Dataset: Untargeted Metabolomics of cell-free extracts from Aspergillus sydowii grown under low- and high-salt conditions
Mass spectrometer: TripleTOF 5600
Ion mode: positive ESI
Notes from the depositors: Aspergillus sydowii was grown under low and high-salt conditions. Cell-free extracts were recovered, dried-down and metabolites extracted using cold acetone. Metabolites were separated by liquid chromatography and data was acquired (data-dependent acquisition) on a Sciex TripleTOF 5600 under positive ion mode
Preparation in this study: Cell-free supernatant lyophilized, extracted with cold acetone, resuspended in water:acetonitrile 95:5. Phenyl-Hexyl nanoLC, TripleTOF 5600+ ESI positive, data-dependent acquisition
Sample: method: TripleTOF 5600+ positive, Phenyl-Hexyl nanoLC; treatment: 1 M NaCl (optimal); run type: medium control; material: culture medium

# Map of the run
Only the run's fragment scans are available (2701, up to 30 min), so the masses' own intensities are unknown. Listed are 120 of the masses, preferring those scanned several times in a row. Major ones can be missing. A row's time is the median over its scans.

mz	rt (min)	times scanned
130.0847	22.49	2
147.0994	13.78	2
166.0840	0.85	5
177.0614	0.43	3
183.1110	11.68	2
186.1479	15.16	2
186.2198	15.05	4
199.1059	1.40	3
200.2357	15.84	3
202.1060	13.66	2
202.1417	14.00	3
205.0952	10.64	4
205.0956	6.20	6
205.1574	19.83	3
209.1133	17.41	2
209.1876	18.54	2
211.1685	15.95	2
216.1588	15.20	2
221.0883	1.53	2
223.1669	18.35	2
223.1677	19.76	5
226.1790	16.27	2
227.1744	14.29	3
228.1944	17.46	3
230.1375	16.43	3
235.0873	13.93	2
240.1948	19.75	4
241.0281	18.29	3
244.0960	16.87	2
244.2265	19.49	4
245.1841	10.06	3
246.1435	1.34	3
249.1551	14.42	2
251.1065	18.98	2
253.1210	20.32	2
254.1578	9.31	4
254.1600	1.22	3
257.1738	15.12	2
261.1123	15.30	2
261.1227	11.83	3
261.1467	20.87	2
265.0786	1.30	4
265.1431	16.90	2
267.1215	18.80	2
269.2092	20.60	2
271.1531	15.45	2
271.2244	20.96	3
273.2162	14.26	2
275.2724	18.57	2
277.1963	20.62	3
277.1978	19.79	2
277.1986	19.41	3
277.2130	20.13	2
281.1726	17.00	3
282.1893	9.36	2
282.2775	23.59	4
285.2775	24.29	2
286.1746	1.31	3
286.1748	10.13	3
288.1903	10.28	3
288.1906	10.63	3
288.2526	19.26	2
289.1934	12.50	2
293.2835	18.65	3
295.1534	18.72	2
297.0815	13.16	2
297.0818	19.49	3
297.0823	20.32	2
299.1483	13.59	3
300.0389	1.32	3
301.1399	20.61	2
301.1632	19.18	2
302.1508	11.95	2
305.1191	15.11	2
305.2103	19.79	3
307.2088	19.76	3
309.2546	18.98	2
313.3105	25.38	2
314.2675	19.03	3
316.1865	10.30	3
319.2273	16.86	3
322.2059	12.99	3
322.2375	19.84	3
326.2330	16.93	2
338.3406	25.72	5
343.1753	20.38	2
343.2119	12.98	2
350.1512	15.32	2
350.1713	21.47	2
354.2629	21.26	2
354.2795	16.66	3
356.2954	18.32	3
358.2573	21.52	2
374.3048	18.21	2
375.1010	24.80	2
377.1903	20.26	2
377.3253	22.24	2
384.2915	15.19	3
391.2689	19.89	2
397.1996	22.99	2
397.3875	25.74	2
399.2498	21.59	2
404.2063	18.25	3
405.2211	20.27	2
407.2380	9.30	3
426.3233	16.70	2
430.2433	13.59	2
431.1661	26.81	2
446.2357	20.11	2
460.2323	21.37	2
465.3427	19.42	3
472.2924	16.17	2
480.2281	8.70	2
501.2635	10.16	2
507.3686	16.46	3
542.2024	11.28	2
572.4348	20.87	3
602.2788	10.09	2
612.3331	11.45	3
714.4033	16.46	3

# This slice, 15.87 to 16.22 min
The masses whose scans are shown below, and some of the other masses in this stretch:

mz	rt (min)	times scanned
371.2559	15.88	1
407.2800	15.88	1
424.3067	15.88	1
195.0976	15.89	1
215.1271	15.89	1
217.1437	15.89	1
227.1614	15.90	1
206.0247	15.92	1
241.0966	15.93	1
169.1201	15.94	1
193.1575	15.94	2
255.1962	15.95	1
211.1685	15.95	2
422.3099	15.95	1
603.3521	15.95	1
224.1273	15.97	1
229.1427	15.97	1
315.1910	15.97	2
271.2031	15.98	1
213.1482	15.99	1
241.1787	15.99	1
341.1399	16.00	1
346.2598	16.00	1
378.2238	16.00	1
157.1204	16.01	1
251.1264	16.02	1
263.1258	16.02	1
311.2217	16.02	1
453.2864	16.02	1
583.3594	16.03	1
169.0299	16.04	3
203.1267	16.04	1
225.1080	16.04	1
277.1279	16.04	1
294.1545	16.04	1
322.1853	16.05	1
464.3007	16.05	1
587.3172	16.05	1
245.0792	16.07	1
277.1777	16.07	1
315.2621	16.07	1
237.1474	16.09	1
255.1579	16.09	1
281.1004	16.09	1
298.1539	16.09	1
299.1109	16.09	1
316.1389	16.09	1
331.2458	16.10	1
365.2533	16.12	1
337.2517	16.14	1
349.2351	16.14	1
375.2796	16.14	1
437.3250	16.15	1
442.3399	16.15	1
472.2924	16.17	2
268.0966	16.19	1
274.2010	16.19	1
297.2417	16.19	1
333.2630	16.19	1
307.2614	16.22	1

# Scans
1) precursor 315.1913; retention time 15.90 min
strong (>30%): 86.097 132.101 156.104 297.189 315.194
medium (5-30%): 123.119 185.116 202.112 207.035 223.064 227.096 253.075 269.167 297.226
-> Ion formula probably C15H27N2O5+. A better scan would help confirm this. (p = 0.76).
Assigned peaks: 86.097 C5H12N+; 123.119 C9H15+; 132.101 C6H14NO2+; 156.104 C8H14NO2+; 185.116 C10H17O3+; 315.194 C15H27N2O5+ (precursor)

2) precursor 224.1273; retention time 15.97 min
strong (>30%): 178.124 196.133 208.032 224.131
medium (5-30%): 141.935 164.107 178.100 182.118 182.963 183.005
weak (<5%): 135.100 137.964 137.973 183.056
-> Composition C12H18NO3+; not identified further. (p = 0.91).
Assigned peaks: 135.100 C6H15O3+; 164.107 C10H14NO+; 178.124 C11H16NO+; 182.118 C10H16NO2+; 196.133 C11H18NO2+; 224.131 C12H18NO3+ (precursor)

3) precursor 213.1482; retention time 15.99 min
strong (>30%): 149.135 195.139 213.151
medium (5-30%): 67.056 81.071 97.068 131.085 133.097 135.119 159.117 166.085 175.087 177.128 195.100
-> C12H21O3+; most likely C12H20O3 as [M+H]+. No structure assigned. (p = 0.77).
Assigned peaks: 67.056 C5H7+; 81.071 C6H9+; 131.085 C10H11+; 135.119 C10H15+; 159.117 C12H15+; 177.128 C12H17O+; 195.139 C12H19O2+; 213.151 C12H21O3+ (precursor)

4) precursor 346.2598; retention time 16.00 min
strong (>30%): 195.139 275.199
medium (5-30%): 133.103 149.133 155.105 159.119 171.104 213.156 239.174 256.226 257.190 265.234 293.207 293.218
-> Composition C18H36NO5+; not identified further. (p = 0.99).
Assigned peaks: 133.103 C10H13+; 149.133 C11H17+; 159.119 C12H15+; 171.104 C9H15O3+; 256.226 C15H30NO2+; 257.190 C18H25O+; 275.199 C18H27O2+

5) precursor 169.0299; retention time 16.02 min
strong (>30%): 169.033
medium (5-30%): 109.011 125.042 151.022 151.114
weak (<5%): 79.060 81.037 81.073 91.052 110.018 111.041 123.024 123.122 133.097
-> C8H9O2S+; most likely C8H8O2S as [M+H]+. No structure assigned. (p = 0.94).
Assigned peaks: 109.011 C6H5S+; 125.042 C7H9S+; 151.022 C8H7OS+; 169.033 C8H9O2S+ (precursor)
Ranked candidates for C8H8O2S [M+H]+: 10% 4-methylsulfanylbenzoic acid, CSc1ccc(C(=O)O)cc1; 5% 5,6-dihydro-4H-cyclopenta[b]thiophene-2-carboxylic acid, O=C(O)c1cc2c(s1)CCC2; 85% none of these

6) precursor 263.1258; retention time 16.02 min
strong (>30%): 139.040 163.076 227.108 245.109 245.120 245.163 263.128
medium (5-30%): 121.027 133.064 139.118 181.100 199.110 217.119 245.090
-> Ion formula probably C15H19O4+. (p = 0.86).
Assigned peaks: 121.027 C7H5O2+; 133.064 C9H9O+; 139.040 C7H7O3+; 163.076 C10H11O2+; 181.100 C14H13+; 227.108 C15H15O2+; 245.120 C15H17O3+; 263.128 C15H19O4+ (precursor)
Ranked candidates for C15H18O4 [M+H]+: 47% Helenalin, C=C1C(=O)OC2CC(C)C3C=CC(=O)C3(C)C(O)C12; 3% 8-hydroxy-4-oxopseudoguai-2(3),11(13)-dien-12,6-olide, C=C1C(=O)OC2C1C(O)CC(C)C1C=CC(=O)C12C; 50% none of these

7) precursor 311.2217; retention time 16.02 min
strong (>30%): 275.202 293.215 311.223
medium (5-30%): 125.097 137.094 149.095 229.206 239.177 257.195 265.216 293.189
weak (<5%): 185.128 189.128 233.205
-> C18H31O4+; most likely C18H30O4 as [M+H]+. No structure assigned. (p = 0.77).
Assigned peaks: 125.097 C8H13O+; 265.216 C17H29O2+; 275.202 C18H27O2+; 293.215 C18H29O3+; 311.223 C18H31O4+ (precursor)

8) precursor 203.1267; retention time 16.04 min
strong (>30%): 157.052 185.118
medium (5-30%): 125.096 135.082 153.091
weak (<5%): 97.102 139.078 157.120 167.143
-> C10H19O4+; most likely C10H18O4 as [M+H]+. No structure assigned. (p = 0.97).
Assigned peaks: 97.102 C7H13+; 125.096 C8H13O+; 135.082 C9H11O+; 153.091 C9H13O2+; 185.118 C10H17O3+
Ranked candidates for C10H18O4 [M+H]+: 34% COC(=O)CCCCCCCC(=O)O; 6% Sebacic acid, O=C(O)CCCCCCCCC(=O)O; 60% none of these

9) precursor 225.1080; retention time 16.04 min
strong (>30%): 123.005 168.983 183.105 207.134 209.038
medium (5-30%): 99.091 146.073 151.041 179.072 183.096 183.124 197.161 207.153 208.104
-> Appears at about the same time as scan 8, and together they fit one molecule, C10H18O4, as [M+H]+ there and [M+Na]+ here. That would make the ion C10H18NaO4+.

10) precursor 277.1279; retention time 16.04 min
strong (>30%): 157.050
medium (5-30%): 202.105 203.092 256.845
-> Composition C12H21O7+; not identified further. This ion alone may not settle the call. (p = 0.97).
Assigned peaks: 157.050 C7H9O4+; 203.092 C9H15O5+

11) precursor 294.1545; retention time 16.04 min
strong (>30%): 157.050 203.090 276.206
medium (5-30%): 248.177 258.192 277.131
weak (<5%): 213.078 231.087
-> [M+NH4]+ of C12H20O7; best candidate, uncertain: Triethyl citrate, CCOC(=O)CC(O)(CC(=O)OCC)C(=O)OCC. (p = 0.67). Likely class: Carboxylic acids and derivatives.
Assigned peaks: 157.050 C7H9O4+; 203.090 C9H15O5+; 213.078 C10H13O5+; 231.087 C10H15O6+; 277.131 C12H21O7+
Ranked candidates for C12H20O7 [M+NH4]+: 67% Triethyl citrate, CCOC(=O)CC(O)(CC(=O)OCC)C(=O)OCC; 5% 2,5-diethoxy-3-ethoxycarbonyl-5-oxopentanoic acid, CCOC(=O)CC(C(=O)OCC)C(OCC)C(=O)O; 3% diethyl 2-(2-ethoxy-2-oxoethoxy)butanedioate, CCOC(=O)COC(CC(=O)OCC)C(=O)OCC; 3% diethyl 2-(1-ethoxy-1-oxopropan-2-yl)oxypropanedioate, CCOC(=O)C(C)OC(C(=O)OCC)C(=O)OCC; 3% diethyl 3-hydroxy-3-(2-methoxyacetyl)pentanedioate, CCOC(=O)CC(O)(CC(=O)OCC)C(=O)COC; 19% none of these

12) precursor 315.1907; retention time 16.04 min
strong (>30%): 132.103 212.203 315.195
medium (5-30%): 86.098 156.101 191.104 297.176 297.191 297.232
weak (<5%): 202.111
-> Ion formula probably C15H27N2O5+. A better scan would help confirm this. (p = 0.74).
Assigned peaks: 86.098 C5H12N+; 132.103 C6H14NO2+; 156.101 C8H14NO2+; 191.104 C7H15N2O4+; 212.203 C13H26NO+; 315.195 C15H27N2O5+ (precursor)

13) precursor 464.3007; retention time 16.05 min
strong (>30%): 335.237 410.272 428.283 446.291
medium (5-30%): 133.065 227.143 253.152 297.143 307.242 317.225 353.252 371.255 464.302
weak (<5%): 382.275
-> [M+H]+ of C26H41NO6; best candidate, uncertain: 7-oxo-glycodeoxycholate, CC(CCC(=O)NCC(=O)O)C1CCC2C3C(=O)CC4CC(O)CCC4(C)C3CC(O)C12C. (p = 0.56). Likely class: Steroids and steroid derivatives.
Assigned peaks: 133.065 C9H9O+; 227.143 C16H19O+; 307.242 C23H31+; 317.225 C24H29+; 335.237 C24H31O+; 353.252 C24H33O2+; 382.275 C25H36NO2+; 410.272 C26H36NO3+; 428.283 C26H38NO4+; 446.291 C26H40NO5+; 464.302 C26H42NO6+ (precursor)
Ranked candidates for C26H41NO6 [M+H]+: 56% 7-oxo-glycodeoxycholate, CC(CCC(=O)NCC(=O)O)C1CCC2C3C(=O)CC4CC(O)CCC4(C)C3CC(O)C12C; 44% none of these

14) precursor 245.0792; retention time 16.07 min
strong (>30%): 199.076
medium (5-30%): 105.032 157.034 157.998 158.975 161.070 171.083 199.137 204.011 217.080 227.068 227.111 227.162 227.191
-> Ion formula probably C14H13O4+.

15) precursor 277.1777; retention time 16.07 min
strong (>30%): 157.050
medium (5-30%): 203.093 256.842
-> Ion formula probably C15H26NaO3+. This ion alone may not settle the call. Some main peaks are unassigned, so the spectrum may be mixed.

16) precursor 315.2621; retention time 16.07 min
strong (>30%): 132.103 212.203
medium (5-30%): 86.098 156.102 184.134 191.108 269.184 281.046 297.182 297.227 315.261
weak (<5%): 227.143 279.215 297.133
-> Ion formula probably C17H35N2O3+. A better scan would help confirm this. (p = 0.73).
Assigned peaks: 86.098 C5H12N+; 132.103 C6H14NO2+; 156.102 C8H14NO2+; 184.134 C10H18NO2+; 212.203 C13H26NO+
Ranked candidates: 24% 2-[3-(decanoylamino)propyl-dimethylazaniumyl]acetate, CCCCCCCCCC(=O)NCCC[N+](C)(C)CC(=O)[O-] as [M+H]+; 11% carboxymethyl-[3-(decanoylamino)propyl]-dimethylazanium, CCCCCCCCCC(=O)NCCC[N+](C)(C)CC(=O)O as [M]+; 65% none of these

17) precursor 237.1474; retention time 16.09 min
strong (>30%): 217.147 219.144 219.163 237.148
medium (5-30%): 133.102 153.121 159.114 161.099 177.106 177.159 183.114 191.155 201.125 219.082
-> Ion formula probably C14H21O3+. This ion alone may not settle the call.

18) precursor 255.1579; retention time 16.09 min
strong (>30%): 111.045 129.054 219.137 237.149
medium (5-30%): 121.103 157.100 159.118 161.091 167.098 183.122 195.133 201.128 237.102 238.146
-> Ion formula probably C14H23O4+. (p = 0.61).
Assigned peaks: 111.045 C6H7O2+; 121.103 C9H13+; 129.054 C6H9O3+; 157.100 C12H13+; 159.118 C12H15+; 201.128 C14H17O+; 219.137 C14H19O2+; 237.149 C14H21O3+

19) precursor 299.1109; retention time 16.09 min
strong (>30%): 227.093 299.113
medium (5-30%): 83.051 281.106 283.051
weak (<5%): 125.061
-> Appears at about the same time as scan 11, and together they fit one molecule, C12H20O7, as [M+NH4]+ there and [M+Na]+ here. From this scan alone: [M+H]+ of C14H18O7; best candidate, uncertain: pentaerythritol triacetate, C=CC(=O)OCC(CO)(COC(=O)C=C)COC(=O)C=C. (p = 0.54).
Assigned peaks: 83.051 C5H7O+; 125.061 C7H9O2+; 227.093 C11H15O5+; 281.106 C14H17O6+; 299.113 C14H19O7+ (precursor)
Ranked candidates for C14H18O7 [M+H]+: 54% pentaerythritol triacetate, C=CC(=O)OCC(CO)(COC(=O)C=C)COC(=O)C=C; 7% C=CC(=O)OCC(CCO)(COC(=O)C=C)OC(=O)C=C; 7% C=CC(=O)OCC(CO)C(COC(=O)C=C)OC(=O)C=C; 5% [5-hydroxy-2,3-di(prop-2-enoyloxy)pentyl] prop-2-enoate, C=CC(=O)OCC(OC(=O)C=C)C(CCO)OC(=O)C=C; 27% none of these

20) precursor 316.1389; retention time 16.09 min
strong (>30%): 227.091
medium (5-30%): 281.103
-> Ion formula probably C12H23NNaO7+. This ion alone may not settle the call. (p = 0.75)

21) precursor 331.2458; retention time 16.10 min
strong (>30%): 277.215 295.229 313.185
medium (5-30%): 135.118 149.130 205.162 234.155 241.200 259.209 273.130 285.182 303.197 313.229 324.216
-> Ion formula probably C18H35O5+. A better scan would help confirm this. (p = 0.71).
Assigned peaks: 135.118 C10H15+; 259.209 C18H27O+; 277.215 C18H29O2+; 295.229 C18H31O3+

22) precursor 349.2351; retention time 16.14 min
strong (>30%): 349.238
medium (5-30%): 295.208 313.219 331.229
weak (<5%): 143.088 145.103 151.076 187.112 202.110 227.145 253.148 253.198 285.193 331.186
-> C21H33O4+; most likely C21H32O4 as [M+H]+. No structure assigned. (p = 0.83).
Assigned peaks: 143.088 C11H11+; 145.103 C11H13+; 151.076 C9H11O2+; 187.112 C13H15O+; 253.198 C19H25+; 295.208 C21H27O+; 313.219 C21H29O2+; 331.229 C21H31O3+; 349.238 C21H33O4+ (precursor)
Ranked candidates for C21H32O4 [M+H]+: 23% Alfadolone, CC12CC(=O)C3C(CCC4CC(O)CCC43C)C1CCC2C(=O)CO; 9% CC(=O)C1(O)CCC2C3CCC4CC(O)CCC4(C)C3C(=O)CC21C; 5% 5beta-dihydrocorticosterone, CC12CC(O)C3C(CCC4CC(=O)CCC43C)C1CCC2C(=O)CO; 63% none of these

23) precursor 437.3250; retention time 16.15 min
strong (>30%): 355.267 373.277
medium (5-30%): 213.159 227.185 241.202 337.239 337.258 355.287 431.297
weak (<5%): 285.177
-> Ion formula probably C26H45O5+. A better scan would help confirm this. (p = 0.86).
Assigned peaks: 337.239 C20H33O4+; 337.258 C24H33O+; 355.267 C24H35O2+; 355.287 C21H39O4+; 373.277 C24H37O3+
Ranked candidates for C26H44O5 [M+H]+: 10% CCOC(=O)CCC(C)C1CCC2C3C(O)CC4CC(O)CCC4(C)C3CC(O)C12C; 5% CCOC1CCC2(C)C(C1)CC(O)C1C2CC(O)C2(C)C(C(C)CCC(=O)O)CCC12; 85% none of these

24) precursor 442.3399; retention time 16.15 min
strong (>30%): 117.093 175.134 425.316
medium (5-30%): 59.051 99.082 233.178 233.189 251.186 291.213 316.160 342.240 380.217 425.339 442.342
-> [M+NH4]+ of C21H44O8; probably PPG (7), CC(O)COC(C)COC(C)COC(C)COC(C)COC(C)COC(C)CO or a near isomer. (p = 0.74). Likely class: Organooxygen compounds.
Assigned peaks: 59.051 C3H7O+; 99.082 C6H11O+; 117.093 C6H13O2+; 175.134 C9H19O3+; 233.178 C12H25O4+; 233.189 C16H25O+; 251.186 C12H27O5+; 425.316 C21H45O8+; 442.342 C21H48NO8+ (precursor)
Ranked candidates for C21H44O8 [M+NH4]+: 39% PPG (7), CC(O)COC(C)COC(C)COC(C)COC(C)COC(C)COC(C)CO; 7% CC(O)COCC(C)OCC(C)OCC(C)OCC(C)OCC(C)OCC(C)O; 6% OCCCOCCCOCCCOCCCOCCCOCCCOCCCO; 48% none of these

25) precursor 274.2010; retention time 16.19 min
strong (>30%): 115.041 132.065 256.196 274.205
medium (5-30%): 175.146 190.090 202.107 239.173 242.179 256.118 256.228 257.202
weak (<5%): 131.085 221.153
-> Composition C14H28NO4+; not identified further. A better scan would help confirm this.

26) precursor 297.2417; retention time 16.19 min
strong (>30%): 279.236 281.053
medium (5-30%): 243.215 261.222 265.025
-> Ion formula probably C18H33O3+. This ion alone may not settle the call. Some main peaks are unassigned, so the spectrum may be mixed.

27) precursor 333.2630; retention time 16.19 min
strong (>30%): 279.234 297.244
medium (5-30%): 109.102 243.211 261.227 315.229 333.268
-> C18H37O5+; most likely C18H36O5 as [M+H]+. No structure assigned. (p = 0.94). Likely class: Fatty Acyls.
Assigned peaks: 109.102 C8H13+; 243.211 C18H27+; 279.234 C18H31O2+; 297.244 C18H33O3+; 333.268 C18H37O5+ (precursor)

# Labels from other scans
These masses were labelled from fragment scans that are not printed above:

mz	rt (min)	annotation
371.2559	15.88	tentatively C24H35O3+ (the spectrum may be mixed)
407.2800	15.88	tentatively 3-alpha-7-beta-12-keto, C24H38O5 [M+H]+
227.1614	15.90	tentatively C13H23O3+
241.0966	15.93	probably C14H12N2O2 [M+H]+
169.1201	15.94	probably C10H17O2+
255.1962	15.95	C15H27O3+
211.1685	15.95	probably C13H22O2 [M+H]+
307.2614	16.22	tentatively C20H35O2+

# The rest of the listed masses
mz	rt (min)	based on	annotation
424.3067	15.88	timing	probably [M+NH4]+ of the molecule that gives 407.2800 (tentatively 3-alpha-7-beta-12-keto)
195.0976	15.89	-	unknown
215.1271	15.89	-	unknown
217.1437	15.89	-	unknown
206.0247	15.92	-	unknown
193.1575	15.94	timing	probably [M+H-H2O]+ of the molecule that gives 211.1685 (C13H22O2)
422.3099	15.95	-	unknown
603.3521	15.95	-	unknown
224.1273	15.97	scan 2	C12H18NO3+
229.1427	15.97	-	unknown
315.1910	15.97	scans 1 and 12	tentatively C15H27N2O5+
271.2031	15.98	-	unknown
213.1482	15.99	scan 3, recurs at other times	probably C12H20O3 [M+H]+ (perhaps background, or a peak's tail)
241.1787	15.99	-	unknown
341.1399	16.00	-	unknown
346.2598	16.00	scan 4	C18H36NO5+
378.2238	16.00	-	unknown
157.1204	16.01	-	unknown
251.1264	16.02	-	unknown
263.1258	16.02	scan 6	tentatively C15H19O4+
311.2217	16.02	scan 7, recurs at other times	probably C18H30O4 [M+H]+ (perhaps background, or a peak's tail)
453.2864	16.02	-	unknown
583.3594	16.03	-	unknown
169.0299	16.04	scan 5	probably C8H8O2S [M+H]+
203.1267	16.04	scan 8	probably C10H18O4 [M+H]+
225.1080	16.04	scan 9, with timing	probably [M+Na]+ of the molecule that gives 203.1267 (C10H18O4)
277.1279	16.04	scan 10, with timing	probably [M+H]+ of the molecule that gives 294.1545 (tentatively Triethyl citrate), usually a lab contaminant
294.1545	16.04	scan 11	tentatively Triethyl citrate, C12H20O7 [M+NH4]+, usually a lab contaminant
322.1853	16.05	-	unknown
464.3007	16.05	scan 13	tentatively 7-oxo-glycodeoxycholate, C26H41NO6 [M+H]+
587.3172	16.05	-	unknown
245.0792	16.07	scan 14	tentatively C14H13O4+
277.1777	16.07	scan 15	tentatively C15H26NaO3+ (the spectrum may be mixed)
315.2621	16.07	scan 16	tentatively C17H35N2O3+
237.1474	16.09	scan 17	tentatively C14H21O3+
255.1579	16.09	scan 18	tentatively C14H23O4+
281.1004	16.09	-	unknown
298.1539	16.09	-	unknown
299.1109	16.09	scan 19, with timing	tentatively pentaerythritol triacetate, C14H18O7 [M+H]+, usually a lab contaminant, though it may just be [M+Na]+ of the molecule that gives 294.1545 (tentatively Triethyl citrate), usually a lab contaminant
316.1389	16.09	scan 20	tentatively C12H23NNaO7+
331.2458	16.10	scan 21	tentatively C18H35O5+
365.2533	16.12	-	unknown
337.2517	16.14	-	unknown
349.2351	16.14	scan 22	probably C21H32O4 [M+H]+
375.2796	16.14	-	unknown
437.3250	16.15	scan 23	tentatively C26H45O5+
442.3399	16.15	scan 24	likely PPG (7) or an isomer, C21H44O8 [M+NH4]+, usually a lab contaminant
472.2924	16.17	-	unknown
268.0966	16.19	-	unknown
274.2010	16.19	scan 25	probably C14H28NO4+
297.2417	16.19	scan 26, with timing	probably [M+H-2H2O]+ of the molecule that gives 333.2630 (C18H36O5)
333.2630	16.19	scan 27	probably C18H36O5 [M+H]+

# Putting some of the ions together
- At 15.88 min, 2 masses probably come from one molecule, tentatively 3-alpha-7-beta-12-keto (C24H38O5): 407.2800 [M+H]+ and 424.3067 [M+NH4]+.
- At 15.95 min, 2 masses probably come from one molecule, C13H22O2: 211.1685 [M+H]+ and 193.1575 [M+H-H2O]+.
- At 16.04 min, 2 masses probably come from one molecule, C10H18O4: 203.1267 [M+H]+ and 225.1080 [M+Na]+.
- At 16.04 min, 2 masses probably come from one molecule, tentatively Triethyl citrate (C12H20O7), usually a lab contaminant: 294.1545 [M+NH4]+ and 277.1279 [M+H]+.
- At 16.19 min, 2 masses probably come from one molecule, C18H36O5: 333.2630 [M+H]+ and 297.2417 [M+H-2H2O]+.